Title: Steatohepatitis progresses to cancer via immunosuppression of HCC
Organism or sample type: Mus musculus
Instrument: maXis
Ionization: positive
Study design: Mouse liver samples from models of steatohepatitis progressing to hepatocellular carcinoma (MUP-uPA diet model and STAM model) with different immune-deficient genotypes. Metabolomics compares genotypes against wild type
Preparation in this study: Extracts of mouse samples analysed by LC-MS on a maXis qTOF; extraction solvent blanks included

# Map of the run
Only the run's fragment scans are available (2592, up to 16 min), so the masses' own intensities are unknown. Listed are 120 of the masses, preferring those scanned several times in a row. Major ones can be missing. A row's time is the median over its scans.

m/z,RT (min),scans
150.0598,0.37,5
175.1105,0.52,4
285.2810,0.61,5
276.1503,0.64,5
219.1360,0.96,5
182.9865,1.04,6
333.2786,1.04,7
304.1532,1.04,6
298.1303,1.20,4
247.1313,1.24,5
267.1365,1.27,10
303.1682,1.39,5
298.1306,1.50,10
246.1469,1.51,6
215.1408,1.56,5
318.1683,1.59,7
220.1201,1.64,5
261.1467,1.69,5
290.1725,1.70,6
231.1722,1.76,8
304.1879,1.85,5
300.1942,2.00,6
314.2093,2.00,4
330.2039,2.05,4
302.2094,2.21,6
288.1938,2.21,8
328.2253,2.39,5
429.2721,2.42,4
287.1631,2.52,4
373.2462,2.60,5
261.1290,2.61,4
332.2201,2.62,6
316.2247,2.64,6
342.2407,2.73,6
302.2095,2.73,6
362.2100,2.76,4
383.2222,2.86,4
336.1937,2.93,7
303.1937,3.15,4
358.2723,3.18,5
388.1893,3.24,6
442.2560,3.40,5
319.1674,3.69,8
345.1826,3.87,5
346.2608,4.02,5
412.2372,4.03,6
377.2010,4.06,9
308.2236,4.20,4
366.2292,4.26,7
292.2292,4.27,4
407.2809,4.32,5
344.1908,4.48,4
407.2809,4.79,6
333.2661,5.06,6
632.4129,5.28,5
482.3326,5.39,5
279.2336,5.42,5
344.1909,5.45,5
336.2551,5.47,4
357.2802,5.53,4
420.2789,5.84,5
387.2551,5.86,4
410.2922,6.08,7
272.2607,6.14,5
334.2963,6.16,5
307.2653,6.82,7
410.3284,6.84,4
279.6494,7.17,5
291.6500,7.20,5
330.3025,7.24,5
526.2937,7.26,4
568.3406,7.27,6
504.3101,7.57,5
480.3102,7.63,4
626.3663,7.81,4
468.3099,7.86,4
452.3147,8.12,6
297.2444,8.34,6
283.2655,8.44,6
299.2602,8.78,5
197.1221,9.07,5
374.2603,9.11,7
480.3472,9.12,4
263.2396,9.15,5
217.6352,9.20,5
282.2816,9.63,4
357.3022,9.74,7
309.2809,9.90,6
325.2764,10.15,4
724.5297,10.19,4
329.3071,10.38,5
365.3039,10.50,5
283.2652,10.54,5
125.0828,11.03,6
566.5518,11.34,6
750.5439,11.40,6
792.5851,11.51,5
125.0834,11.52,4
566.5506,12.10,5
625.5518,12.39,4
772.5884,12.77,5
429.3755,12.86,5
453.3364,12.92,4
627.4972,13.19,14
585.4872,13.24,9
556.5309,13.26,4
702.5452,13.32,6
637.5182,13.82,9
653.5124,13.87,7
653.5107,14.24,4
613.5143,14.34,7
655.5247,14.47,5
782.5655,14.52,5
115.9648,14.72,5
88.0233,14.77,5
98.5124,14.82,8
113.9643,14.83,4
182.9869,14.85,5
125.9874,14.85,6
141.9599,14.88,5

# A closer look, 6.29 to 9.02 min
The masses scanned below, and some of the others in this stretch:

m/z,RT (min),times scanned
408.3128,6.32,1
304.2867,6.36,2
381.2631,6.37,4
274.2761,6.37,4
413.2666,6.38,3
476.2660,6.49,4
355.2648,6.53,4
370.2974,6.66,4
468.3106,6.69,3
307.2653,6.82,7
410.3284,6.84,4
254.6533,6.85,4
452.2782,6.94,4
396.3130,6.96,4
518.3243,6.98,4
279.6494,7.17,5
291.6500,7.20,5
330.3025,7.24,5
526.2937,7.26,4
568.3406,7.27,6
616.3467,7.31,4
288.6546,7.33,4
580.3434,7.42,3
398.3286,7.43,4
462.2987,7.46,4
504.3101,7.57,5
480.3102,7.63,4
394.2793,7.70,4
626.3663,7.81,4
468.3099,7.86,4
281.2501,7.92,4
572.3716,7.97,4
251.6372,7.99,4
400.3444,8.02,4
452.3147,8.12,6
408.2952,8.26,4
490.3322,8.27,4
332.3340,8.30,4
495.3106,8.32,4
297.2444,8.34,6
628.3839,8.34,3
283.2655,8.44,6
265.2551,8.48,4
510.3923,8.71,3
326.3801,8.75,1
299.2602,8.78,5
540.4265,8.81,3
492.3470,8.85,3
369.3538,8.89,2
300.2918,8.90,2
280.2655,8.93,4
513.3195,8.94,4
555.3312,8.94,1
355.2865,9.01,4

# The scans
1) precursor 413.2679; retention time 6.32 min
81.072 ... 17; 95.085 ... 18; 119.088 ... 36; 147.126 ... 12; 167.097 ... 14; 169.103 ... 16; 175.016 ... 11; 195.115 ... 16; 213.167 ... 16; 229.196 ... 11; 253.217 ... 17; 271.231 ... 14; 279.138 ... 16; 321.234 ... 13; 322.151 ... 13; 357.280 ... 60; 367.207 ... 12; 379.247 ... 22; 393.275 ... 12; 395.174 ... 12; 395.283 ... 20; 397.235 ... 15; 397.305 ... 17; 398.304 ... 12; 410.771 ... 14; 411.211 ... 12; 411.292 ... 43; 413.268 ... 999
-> Ion formula C24H38NaO4+; adduct and structure open. This ion alone may not settle the call.

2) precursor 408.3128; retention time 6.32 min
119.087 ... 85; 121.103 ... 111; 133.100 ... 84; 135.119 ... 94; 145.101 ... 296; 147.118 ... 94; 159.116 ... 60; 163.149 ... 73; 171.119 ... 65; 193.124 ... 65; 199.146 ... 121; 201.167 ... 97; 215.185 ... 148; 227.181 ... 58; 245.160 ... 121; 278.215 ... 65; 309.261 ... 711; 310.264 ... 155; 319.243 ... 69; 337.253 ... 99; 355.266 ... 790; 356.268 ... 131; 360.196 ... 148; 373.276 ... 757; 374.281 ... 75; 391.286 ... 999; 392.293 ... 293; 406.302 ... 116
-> [M+NH4]+ of C24H38O4; probably 12-Ketolithocholic acid, CC(CCC(=O)O)C1CCC2C3CCC4CC(O)CCC4(C)C3CC(=O)C12C or a near isomer. Confidence 0.79. Likely class: Steroids and steroid derivatives.
Ranked candidates for C24H38O4 [M+NH4]+: 12-Ketolithocholic acid, CC(CCC(=O)O)C1CCC2C3CCC4CC(O)CCC4(C)C3CC(=O)C12C 0.47 | 3a,7k-chenodeoxy-cholic-acid, CC(CCC(=O)O)C1CCC2C3C(=O)CC4CC(O)CCC4(C)C3CCC12C 0.07 | 3beta-Hydroxy-11-oxo-5beta-cholan-24-oic Acid, CC(CCC(=O)O)C1CCC2C3CCC4CC(O)CCC4(C)C3C(=O)CC12C 0.04 | CC(CCC(=O)O)C1CCC2C3CCC4CCCCC4(C)C3C(=O)C(O)C12C 0.03 | other 0.39
Fragment ions: 119.087 C9H11+ | 121.103 C9H13+ | 135.119 C10H15+ | 145.101 C11H13+ | 147.118 C11H15+ | 159.116 C12H15+ | 163.149 C12H19+ | 171.119 C13H15+ | 193.124 C12H17O2+ | 201.167 C15H21+ | 278.215 C17H28NO2+ | 309.261 C23H33+ | 319.243 C24H31+ | 337.253 C24H33O+ | 355.266 C24H35O2+ loss of 2 H2O + NH3 | 373.276 C24H37O3+ loss of H2O + NH3 | 391.286 C24H39O4+ loss of NH3

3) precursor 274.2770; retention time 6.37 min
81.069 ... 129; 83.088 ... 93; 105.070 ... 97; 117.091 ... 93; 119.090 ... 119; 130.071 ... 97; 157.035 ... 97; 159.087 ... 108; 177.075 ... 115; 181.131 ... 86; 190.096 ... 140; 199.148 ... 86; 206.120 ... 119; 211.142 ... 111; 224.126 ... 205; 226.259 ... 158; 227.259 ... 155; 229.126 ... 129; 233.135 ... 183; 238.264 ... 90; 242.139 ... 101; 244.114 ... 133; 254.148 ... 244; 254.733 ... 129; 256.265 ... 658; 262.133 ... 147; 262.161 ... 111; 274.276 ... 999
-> Ion formula C16H36NO2+; adduct and structure open. This scan alone may not settle the call. Much of the strong signal is not assigned to this ion.

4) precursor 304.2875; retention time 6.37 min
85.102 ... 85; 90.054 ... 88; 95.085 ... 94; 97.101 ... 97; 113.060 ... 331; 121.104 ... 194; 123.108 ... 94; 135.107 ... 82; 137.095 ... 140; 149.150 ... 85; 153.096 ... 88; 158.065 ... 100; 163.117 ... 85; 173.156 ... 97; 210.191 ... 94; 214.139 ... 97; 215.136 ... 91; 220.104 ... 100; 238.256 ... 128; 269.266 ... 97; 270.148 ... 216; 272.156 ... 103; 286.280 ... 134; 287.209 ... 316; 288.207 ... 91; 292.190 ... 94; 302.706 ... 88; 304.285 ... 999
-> Ion formula probably C17H38NO3+. This scan alone may not settle the call.

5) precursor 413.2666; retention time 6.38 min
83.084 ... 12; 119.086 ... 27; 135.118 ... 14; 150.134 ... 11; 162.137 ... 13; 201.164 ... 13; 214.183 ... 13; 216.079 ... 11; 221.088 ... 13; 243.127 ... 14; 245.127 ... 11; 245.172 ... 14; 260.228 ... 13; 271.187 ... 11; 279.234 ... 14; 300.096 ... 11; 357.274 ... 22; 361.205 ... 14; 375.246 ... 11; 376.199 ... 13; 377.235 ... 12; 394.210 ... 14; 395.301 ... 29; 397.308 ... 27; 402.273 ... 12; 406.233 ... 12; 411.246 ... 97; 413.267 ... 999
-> Comes out with scan 2, and the two masses fit one molecule, C24H38O4, as [M+NH4]+ there and [M+Na]+ here. So this ion is probably C24H38NaO4+.

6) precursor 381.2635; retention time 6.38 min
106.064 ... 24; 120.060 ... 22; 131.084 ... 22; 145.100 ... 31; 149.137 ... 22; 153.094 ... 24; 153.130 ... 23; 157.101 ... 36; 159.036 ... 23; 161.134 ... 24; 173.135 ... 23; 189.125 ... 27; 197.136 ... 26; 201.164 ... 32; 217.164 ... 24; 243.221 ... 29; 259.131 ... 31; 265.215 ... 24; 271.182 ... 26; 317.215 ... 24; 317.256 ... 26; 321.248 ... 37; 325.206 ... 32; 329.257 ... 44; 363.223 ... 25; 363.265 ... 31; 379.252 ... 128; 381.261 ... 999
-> Ion formula probably C22H37O5+. This scan alone may not settle the call.

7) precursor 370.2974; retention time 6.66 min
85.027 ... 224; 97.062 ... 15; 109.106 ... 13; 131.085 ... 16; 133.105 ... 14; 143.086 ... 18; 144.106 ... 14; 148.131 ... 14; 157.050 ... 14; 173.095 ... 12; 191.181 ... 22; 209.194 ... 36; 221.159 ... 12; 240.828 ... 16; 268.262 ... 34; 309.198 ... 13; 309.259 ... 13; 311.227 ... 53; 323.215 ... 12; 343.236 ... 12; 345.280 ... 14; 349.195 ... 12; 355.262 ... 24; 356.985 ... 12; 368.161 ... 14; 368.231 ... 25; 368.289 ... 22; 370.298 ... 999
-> Ion formula C21H40NO4+; adduct and structure open. Confidence 0.93.
Fragment ions: 85.027 C4H5O2+ | 131.085 C10H11+ | 143.086 C11H11+ | 157.050 C7H9O4+ | 173.095 C12H13O+ | 191.181 C14H23+ | 268.262 C17H34NO+ | 311.227 C18H31O4+ loss of C3H9N | 370.298 precursor

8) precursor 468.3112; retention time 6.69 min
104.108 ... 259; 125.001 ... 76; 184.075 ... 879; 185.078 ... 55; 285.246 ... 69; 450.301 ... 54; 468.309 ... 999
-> Ion formula C22H47NO7P+; adduct and structure open. Confidence 1.00. Likely class: Glycerophospholipids.
Fragment ions: 104.108 C5H14NO+ | 125.001 C2H6O4P+ | 285.246 C17H33O3+ | 450.301 C22H45NO6P+ loss of H2O | 468.309 precursor

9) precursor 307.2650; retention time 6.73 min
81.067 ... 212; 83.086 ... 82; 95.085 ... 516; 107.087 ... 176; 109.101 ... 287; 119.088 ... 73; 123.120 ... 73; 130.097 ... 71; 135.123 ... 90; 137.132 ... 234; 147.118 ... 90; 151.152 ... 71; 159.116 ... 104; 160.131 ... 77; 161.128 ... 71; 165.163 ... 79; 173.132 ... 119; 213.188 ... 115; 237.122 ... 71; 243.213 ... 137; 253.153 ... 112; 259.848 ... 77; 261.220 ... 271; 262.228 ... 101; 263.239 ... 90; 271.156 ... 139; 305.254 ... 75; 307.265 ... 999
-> Ion formula C20H35O2+; adduct and structure open. Confidence 0.96.
Fragment ions: 83.086 C6H11+ | 95.085 C7H11+ | 107.087 C8H11+ | 109.101 C8H13+ | 137.132 C10H17+ | 147.118 C11H15+ | 159.116 C12H15+ | 165.163 C12H21+ | 213.188 C13H25O2+ loss of C7H10 | 243.213 C18H27+ | 261.220 C18H29O+ loss of C2H6O | 263.239 C18H31O+ loss of C2H4O | 307.265 precursor

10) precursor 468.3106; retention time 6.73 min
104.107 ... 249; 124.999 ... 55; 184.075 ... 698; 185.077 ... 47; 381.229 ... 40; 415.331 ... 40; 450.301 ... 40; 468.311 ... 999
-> Ion formula C22H47NO7P+; adduct and structure open. Confidence 1.00. Likely class: Glycerophospholipids.
Fragment ions: 104.107 C5H14NO+ | 124.999 C2H6O4P+ | 450.301 C22H45NO6P+ loss of H2O | 468.311 precursor

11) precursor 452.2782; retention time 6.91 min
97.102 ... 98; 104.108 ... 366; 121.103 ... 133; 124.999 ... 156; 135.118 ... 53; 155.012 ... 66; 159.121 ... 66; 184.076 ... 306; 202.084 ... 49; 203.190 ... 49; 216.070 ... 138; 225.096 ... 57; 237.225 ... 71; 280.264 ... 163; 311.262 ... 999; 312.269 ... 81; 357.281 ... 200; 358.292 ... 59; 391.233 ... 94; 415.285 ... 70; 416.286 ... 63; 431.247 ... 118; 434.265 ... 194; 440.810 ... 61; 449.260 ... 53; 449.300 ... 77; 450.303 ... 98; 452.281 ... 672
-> Ion formula C21H43NO7P+; adduct and structure open. Confidence 0.96. Likely class: Glycerophospholipids.
Fragment ions: 97.102 C7H13+ | 104.108 C5H14NO+ | 121.103 C9H13+ | 124.999 C2H6O4P+ | 135.118 C10H15+ | 202.084 C5H17NO5P+ | 280.264 C18H34NO+ | 311.262 C19H35O3+ | 434.265 C21H41NO6P+ loss of H2O | 452.281 precursor

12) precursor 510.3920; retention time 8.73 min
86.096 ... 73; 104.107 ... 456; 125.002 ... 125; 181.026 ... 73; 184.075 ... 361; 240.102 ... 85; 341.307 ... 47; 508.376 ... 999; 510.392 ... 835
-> Ion formula C26H57NO6P+; adduct and structure open.

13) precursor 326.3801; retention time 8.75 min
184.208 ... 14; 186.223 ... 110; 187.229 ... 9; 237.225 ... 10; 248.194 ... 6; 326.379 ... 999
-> [M]+ of C22H48N; probably Didecyl-dimethylammonium, CCCCCCCCCC[N+](C)(C)CCCCCCCCCC or a near isomer. This scan alone may not settle the call. Confidence 0.74.
Ranked candidates for C22H48N [M]+: Didecyl-dimethylammonium, CCCCCCCCCC[N+](C)(C)CCCCCCCCCC 0.42 | other 0.58
Fragment ions: 184.208 C12H26N+ | 186.223 C12H28N+ | 326.379 precursor

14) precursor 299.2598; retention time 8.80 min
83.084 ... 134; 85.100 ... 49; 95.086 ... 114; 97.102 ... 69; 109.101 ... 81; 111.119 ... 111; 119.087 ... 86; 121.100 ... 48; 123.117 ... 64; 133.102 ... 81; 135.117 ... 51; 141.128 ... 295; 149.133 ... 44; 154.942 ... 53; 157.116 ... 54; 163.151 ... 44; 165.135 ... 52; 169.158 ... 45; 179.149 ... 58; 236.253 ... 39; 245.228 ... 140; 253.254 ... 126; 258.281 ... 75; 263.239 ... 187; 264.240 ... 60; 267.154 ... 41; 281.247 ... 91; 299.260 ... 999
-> Ion formula probably C18H35O3+. Confidence 0.84.
Fragment ions: 83.084 C6H11+ | 85.100 C6H13+ | 95.086 C7H11+ | 97.102 C7H13+ | 109.101 C8H13+ | 111.119 C8H15+ | 119.087 C9H11+ | 121.100 C9H13+ | 123.117 C9H15+ | 133.102 C10H13+ | 135.117 C10H15+ | 141.128 C9H17O+ | 149.133 C11H17+ | 163.151 C12H19+ | 169.158 C11H21O+ | 245.228 C18H29+ loss of 3 H2O | 253.254 C17H33O+ loss of CH2O2 | 263.239 C18H31O+ loss of 2 H2O | 281.247 C18H33O2+ loss of H2O | 299.260 precursor

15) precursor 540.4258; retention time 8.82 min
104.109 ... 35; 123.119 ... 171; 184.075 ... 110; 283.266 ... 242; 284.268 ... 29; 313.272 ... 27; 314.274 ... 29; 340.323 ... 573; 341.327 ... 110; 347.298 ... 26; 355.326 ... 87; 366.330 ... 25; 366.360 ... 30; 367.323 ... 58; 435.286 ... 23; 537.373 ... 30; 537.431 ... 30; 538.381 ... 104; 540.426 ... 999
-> Ion formula probably C31H58NO6+. Confidence 0.55.
Fragment ions: 104.109 C5H14NO+ | 123.119 C9H15+ | 184.075 C12H10NO+ | 283.266 C18H35O2+ | 313.272 C19H37O3+ | 314.274 C18H36NO3+ | 340.323 C21H42NO2+ | 347.298 C23H39O2+ | 355.326 C22H43O3+ | 367.323 C23H43O3+ | 540.426 precursor

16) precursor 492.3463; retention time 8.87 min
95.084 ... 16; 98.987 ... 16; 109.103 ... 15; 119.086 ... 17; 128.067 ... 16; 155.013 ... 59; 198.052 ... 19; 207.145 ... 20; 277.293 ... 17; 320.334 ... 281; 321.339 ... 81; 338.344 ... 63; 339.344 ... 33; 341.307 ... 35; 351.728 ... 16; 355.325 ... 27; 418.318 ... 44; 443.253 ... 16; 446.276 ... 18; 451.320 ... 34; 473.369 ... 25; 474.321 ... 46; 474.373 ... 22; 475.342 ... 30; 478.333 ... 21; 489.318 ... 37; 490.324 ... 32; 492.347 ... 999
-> Tentatively the lipid LPE O-20:2 (C25H50NO6P, [M+H]+). Confidence 0.58.
Fragment ions: 109.103 C8H13+ | 119.086 C9H11+ | 198.052 C5H13NO5P+ | 277.293 C20H37+ | 320.334 C22H42N+ | 338.344 C22H44NO+ | 341.307 C21H41O3+ | 355.325 C22H43O3+ | 451.320 C23H48O6P+ loss of C2H3N | 478.333 C24H49NO6P+ loss of CH2 | 492.347 precursor

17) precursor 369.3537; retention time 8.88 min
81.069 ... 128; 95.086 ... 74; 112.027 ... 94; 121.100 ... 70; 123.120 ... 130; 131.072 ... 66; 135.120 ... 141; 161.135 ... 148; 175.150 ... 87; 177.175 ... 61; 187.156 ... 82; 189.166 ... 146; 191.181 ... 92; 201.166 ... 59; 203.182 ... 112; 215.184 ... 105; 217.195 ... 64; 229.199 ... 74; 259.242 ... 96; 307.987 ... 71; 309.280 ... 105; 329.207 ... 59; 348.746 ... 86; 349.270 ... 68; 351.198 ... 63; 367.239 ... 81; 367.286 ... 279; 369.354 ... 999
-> Ion formula probably C27H45+. This scan alone may not settle the call.

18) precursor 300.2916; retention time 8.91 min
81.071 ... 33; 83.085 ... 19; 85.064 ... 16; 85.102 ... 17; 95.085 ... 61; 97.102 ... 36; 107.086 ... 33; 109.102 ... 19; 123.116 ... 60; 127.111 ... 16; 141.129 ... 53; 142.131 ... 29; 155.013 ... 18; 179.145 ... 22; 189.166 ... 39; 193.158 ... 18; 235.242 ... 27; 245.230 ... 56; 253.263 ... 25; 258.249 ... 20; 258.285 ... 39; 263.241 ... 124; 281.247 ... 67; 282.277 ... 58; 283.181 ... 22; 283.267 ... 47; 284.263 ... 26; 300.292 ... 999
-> Ion formula probably C18H38NO2+.

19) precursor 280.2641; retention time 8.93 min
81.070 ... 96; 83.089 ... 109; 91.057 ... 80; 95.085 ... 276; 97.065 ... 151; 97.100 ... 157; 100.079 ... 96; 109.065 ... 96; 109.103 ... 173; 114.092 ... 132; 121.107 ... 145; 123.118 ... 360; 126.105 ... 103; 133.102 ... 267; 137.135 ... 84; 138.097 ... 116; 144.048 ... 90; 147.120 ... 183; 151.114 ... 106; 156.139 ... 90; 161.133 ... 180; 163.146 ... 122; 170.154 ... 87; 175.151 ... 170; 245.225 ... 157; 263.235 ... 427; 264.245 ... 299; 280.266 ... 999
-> Tentatively the lipid FA 18:2 amide (C18H33NO, [M+H]+). Confidence 0.68.
Fragment ions: 81.070 C6H9+ | 95.085 C7H11+ | 97.065 C6H9O+ | 97.100 C7H13+ | 109.065 C7H9O+ | 109.103 C8H13+ | 114.092 C6H12NO+ | 123.118 C9H15+ | 133.102 C10H13+ | 137.135 C10H17+ | 151.114 C10H15O+ | 156.139 C9H18NO+ | 170.154 C10H20NO+ | 245.225 C18H29+ loss of H2O + NH3 | 263.235 C18H31O+ loss of NH3 | 280.266 precursor

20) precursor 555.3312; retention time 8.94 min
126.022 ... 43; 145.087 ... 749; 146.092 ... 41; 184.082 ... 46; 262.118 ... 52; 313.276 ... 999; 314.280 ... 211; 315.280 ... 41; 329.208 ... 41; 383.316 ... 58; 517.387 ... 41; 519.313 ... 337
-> Ion C26H52O10P+, likely [M+H]+ of C26H51O10P; structure open. Confidence 0.74. Likely class: Glycerophospholipids.
Fragment ions: 145.087 C7H13O3+ | 313.276 C19H37O3+ | 329.208 C14H34O6P+ | 383.316 C23H43O4+ | 519.313 C26H48O8P+ loss of 2 H2O

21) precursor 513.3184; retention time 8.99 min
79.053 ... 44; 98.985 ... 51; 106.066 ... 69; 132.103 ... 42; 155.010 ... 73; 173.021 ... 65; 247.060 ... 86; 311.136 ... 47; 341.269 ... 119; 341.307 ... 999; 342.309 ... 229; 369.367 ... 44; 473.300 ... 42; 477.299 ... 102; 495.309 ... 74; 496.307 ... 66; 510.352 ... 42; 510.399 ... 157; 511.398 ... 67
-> Likely the lipid LPG 18:0 (C24H49O9P, [M+H]+). Confidence 0.75.
Fragment ions: 79.053 C6H7+ | 98.985 H4O4P+ | 155.010 C3H8O5P+ | 173.021 C3H10O6P+ | 341.269 C20H37O4+ | 341.307 C21H41O3+ | 477.299 C24H46O7P+ loss of 2 H2O | 495.309 C24H48O8P+ loss of H2O

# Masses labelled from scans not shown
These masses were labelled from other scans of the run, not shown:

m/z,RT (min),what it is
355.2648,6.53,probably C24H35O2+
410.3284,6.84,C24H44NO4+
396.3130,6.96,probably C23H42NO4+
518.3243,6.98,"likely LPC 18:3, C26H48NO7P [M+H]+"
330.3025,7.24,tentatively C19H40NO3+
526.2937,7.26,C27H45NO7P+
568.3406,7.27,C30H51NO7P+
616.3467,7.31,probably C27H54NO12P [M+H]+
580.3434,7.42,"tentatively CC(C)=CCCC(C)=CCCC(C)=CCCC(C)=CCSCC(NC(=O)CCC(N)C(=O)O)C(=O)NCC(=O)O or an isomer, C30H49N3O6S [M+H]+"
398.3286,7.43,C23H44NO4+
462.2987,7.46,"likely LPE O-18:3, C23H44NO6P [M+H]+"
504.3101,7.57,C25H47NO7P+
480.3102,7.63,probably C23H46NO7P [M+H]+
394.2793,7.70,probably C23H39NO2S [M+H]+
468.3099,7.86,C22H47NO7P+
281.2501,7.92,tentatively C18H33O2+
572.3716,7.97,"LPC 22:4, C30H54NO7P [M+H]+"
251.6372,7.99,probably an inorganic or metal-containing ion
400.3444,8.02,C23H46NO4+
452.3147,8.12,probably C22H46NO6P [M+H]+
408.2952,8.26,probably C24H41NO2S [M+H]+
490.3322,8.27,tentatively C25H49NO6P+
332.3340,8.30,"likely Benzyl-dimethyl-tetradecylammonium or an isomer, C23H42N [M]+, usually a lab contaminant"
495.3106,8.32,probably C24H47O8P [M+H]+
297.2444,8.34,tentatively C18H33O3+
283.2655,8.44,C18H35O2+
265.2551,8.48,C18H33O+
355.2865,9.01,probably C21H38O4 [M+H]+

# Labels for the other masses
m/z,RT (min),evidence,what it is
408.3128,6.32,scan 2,"likely 12-Ketolithocholic acid or an isomer, C24H38O4 [M+NH4]+"
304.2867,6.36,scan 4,tentatively C17H38NO3+
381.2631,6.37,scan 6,tentatively C22H37O5+
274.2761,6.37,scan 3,probably C16H36NO2+ (the spectrum may be mixed)
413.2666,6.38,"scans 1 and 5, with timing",probably [M+Na]+ of the molecule that gives 408.3128 (likely 12-Ketolithocholic acid or an isomer)
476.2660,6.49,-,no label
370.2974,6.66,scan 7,C21H40NO4+
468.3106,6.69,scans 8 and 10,C22H47NO7P+
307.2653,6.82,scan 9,C20H35O2+
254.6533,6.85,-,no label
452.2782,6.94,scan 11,C21H43NO7P+
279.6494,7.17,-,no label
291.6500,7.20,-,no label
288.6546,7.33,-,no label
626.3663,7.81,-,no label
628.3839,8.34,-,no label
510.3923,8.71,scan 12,probably C26H57NO6P+
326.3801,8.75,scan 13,"likely Didecyl-dimethylammonium or an isomer, C22H48N [M]+, usually a lab contaminant"
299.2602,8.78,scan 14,tentatively C18H35O3+
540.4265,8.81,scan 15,tentatively C31H58NO6+
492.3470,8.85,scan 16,"tentatively LPE O-20:2, C25H50NO6P [M+H]+"
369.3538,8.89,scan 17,tentatively C27H45+
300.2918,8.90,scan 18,tentatively C18H38NO2+
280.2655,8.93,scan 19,"tentatively FA 18:2 amide, C18H33NO [M+H]+"
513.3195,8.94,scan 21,"likely LPG 18:0, C24H49O9P [M+H]+"
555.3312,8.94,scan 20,probably C26H51O10P [M+H]+

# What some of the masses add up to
- At 6.32 min, 2 masses probably come from one molecule, likely 12-Ketolithocholic acid or an isomer (C24H38O4): 408.3128 [M+NH4]+ and 413.2666 [M+Na]+.